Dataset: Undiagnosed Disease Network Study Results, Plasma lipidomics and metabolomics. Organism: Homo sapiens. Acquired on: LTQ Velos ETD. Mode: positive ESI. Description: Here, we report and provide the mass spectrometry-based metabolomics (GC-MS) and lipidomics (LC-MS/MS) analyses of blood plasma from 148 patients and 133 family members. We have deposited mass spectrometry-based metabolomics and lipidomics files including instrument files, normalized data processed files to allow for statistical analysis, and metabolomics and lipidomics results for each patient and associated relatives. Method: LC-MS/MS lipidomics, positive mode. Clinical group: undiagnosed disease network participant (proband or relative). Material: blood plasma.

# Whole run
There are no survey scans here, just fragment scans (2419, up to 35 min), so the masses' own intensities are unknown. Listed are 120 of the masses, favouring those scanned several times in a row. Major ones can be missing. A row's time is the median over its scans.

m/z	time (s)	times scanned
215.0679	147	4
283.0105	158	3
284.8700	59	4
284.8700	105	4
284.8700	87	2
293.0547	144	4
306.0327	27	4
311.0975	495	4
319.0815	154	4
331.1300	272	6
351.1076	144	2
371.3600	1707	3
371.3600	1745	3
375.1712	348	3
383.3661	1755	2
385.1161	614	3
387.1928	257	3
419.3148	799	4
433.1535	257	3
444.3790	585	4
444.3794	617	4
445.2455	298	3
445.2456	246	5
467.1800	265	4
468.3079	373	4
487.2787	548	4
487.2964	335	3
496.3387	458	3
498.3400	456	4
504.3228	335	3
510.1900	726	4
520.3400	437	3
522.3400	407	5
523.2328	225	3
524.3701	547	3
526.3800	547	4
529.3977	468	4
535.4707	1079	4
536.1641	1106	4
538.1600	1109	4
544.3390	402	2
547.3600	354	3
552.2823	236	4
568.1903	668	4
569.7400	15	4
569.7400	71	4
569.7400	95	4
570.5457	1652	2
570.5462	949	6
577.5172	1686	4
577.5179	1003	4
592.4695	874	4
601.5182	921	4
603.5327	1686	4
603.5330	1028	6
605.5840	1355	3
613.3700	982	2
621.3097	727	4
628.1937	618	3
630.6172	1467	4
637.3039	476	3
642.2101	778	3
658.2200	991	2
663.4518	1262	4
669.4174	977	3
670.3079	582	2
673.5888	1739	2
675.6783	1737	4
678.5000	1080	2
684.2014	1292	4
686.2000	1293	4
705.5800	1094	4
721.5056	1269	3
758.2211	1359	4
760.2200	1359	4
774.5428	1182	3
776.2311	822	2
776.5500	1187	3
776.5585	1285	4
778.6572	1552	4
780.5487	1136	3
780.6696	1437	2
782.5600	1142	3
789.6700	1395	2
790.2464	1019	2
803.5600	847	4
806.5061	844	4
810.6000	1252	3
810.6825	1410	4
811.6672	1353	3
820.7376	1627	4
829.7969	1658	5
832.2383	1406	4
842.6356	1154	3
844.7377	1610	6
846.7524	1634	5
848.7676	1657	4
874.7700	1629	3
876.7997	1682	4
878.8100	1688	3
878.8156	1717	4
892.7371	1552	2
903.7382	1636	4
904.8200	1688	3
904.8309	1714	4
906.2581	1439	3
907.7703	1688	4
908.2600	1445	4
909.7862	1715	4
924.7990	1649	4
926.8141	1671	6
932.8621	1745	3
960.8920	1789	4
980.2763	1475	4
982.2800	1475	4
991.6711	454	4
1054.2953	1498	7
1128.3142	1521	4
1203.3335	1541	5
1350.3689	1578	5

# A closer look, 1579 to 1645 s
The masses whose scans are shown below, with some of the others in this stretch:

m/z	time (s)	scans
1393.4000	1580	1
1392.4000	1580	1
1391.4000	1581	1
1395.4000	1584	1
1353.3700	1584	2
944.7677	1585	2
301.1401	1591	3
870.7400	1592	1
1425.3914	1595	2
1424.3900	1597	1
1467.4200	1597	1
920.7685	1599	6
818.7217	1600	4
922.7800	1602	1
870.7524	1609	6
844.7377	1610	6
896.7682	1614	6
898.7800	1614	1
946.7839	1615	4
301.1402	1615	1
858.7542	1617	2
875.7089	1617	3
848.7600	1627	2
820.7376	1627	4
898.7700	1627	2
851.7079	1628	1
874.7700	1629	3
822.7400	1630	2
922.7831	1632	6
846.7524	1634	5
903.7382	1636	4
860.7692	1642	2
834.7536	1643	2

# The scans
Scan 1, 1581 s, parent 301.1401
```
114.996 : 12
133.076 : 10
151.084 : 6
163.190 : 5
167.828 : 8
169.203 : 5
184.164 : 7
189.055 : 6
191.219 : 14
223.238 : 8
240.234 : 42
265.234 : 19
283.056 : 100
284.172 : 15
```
Composition C16H22NaO4+; not identified further. Another ion of the same compound would help confirm this.

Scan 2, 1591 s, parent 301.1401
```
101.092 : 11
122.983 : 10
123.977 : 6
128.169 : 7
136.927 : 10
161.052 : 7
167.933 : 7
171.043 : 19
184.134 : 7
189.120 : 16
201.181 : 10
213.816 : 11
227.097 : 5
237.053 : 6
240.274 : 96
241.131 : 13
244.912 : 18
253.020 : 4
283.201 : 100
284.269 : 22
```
Composition C16H22NaO4+; not identified further. Another ion of the same compound would help confirm this.

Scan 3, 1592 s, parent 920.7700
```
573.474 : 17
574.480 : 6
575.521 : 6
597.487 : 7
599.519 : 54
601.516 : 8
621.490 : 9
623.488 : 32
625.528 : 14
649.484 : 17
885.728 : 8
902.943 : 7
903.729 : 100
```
Ion formula probably C59H102NO6+.

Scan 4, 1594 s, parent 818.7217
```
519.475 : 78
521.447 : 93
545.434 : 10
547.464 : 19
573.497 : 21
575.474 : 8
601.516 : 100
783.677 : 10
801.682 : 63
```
Composition C51H96NO6+; not identified further.

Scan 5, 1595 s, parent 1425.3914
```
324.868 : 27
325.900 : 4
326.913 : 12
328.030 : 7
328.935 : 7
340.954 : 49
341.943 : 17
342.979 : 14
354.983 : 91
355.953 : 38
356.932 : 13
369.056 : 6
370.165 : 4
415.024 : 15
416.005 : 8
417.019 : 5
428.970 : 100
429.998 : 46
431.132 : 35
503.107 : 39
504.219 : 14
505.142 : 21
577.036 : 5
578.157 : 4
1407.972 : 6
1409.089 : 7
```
Reads as siloxane background ion. A better scan would help confirm this.

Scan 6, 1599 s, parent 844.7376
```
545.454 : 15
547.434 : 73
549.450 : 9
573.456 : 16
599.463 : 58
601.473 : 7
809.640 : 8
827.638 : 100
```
Composition C53H98NO6+; not identified further. A better scan would help confirm this. Some main peaks are unassigned, so the spectrum may be mixed.

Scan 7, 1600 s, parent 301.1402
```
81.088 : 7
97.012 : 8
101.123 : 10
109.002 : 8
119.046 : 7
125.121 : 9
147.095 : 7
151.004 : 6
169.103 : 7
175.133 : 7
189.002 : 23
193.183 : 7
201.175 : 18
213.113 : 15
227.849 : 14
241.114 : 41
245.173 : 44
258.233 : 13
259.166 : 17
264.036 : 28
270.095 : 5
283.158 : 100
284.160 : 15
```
Ion formula probably C16H22NaO4+. Another ion of the same compound would help confirm this.

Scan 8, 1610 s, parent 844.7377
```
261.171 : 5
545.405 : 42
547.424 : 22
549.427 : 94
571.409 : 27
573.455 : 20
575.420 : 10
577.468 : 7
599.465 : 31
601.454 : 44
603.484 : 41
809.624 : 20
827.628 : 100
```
Ion formula probably C53H98NO6+. Some main peaks are unassigned, so the spectrum may be mixed.

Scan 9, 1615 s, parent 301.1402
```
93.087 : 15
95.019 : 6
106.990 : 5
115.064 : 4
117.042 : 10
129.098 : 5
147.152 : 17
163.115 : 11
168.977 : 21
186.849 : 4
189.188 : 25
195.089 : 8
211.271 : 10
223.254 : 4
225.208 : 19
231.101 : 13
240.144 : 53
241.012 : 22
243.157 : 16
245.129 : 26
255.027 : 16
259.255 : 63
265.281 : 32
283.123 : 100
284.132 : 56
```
Ion formula probably C16H22NaO4+. Another ion of the same compound would help confirm this.

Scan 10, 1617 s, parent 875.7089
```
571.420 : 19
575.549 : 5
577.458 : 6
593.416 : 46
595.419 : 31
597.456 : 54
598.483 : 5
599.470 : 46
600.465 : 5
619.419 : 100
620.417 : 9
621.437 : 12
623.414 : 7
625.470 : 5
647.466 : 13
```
Composition C55H96NaO6+; not identified further. A better scan would help confirm this.

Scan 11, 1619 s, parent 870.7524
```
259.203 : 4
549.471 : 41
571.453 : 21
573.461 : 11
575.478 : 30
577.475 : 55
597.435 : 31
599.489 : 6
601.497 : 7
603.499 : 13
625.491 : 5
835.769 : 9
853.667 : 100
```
Ion formula probably C55H100NO6+. Some main peaks are unassigned, so the spectrum may be mixed.

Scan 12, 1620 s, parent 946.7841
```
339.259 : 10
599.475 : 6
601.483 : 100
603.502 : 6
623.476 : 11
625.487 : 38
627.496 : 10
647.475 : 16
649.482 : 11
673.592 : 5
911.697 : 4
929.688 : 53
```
Ion formula probably C61H104NO6+.

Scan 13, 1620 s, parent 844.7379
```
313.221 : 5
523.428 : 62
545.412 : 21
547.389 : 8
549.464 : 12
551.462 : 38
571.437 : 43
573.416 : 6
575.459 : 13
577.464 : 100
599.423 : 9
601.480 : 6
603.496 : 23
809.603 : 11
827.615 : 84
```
Ion formula probably C53H98NO6+. Some main peaks are unassigned, so the spectrum may be mixed.

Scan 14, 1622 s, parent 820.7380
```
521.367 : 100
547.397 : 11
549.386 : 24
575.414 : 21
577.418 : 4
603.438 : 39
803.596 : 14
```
Composition C51H98NO6+; not identified further. A better scan would help confirm this. Some main peaks are unassigned, so the spectrum may be mixed.

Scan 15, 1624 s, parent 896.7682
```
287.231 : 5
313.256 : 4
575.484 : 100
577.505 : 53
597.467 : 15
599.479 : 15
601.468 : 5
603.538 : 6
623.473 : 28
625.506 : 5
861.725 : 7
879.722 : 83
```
Composition C57H102NO6+; not identified further. A better scan would help confirm this. Some main peaks are unassigned, so the spectrum may be mixed.

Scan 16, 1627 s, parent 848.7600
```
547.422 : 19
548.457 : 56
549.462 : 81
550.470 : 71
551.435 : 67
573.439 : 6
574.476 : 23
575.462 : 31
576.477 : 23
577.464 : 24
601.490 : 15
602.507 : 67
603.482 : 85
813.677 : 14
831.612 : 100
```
Ion formula probably C53H100NO6+. The selected precursor is its M+2 isotope peak.

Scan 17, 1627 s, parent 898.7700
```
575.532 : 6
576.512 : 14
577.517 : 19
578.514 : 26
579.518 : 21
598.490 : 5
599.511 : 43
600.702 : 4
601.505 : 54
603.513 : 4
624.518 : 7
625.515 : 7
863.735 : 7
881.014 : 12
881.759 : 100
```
Ion formula probably C53H104NO9+. The call may need more than this one scan.

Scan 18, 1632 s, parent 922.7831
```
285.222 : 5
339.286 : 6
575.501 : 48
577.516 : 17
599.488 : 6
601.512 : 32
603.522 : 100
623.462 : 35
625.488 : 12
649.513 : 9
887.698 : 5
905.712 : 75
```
Composition C59H104NO6+; not identified further.

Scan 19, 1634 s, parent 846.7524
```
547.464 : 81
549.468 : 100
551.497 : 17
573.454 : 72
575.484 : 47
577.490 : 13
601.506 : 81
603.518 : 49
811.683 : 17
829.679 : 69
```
Composition C53H100NO6+; not identified further. A better scan would help confirm this. Some main peaks are unassigned, so the spectrum may be mixed.

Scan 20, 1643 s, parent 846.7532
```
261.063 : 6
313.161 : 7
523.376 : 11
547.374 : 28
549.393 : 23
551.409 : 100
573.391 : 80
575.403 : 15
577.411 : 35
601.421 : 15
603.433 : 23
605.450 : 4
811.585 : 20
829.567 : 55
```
Ion formula probably C53H100NO6+. A better scan would help confirm this. Some main peaks are unassigned, so the spectrum may be mixed.

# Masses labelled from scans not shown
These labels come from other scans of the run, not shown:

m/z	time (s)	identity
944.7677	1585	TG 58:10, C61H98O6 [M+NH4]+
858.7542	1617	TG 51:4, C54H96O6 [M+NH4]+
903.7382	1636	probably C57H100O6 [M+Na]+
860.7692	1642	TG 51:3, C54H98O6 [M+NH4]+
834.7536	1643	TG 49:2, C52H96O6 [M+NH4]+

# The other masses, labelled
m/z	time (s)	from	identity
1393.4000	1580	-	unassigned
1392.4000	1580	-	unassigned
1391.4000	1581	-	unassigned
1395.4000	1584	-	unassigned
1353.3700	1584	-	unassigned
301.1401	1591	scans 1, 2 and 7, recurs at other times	probably C16H22NaO4+ (perhaps background, or a peak's tail)
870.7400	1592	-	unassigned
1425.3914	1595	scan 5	probably a siloxane background ion
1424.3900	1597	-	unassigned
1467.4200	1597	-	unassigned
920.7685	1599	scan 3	tentatively C59H102NO6+
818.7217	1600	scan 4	probably C51H96NO6+
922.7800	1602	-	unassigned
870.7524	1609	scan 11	tentatively C55H100NO6+ (the spectrum may be mixed)
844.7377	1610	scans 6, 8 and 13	probably C53H98NO6+ (the spectrum may be mixed)
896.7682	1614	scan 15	probably C57H102NO6+ (the spectrum may be mixed)
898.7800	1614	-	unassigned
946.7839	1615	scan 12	tentatively C61H104NO6+
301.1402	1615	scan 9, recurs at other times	tentatively C16H22NaO4+ (perhaps background, or a peak's tail)
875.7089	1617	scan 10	probably C55H96NaO6+
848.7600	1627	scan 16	perhaps an isotope peak of C53H100NO6+
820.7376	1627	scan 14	probably C51H98NO6+ (the spectrum may be mixed)
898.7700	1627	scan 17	tentatively C53H104NO9+
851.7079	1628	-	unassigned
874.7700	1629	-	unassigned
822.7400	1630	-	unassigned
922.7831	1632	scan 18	probably C59H104NO6+
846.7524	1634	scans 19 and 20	probably C53H100NO6+ (the spectrum may be mixed)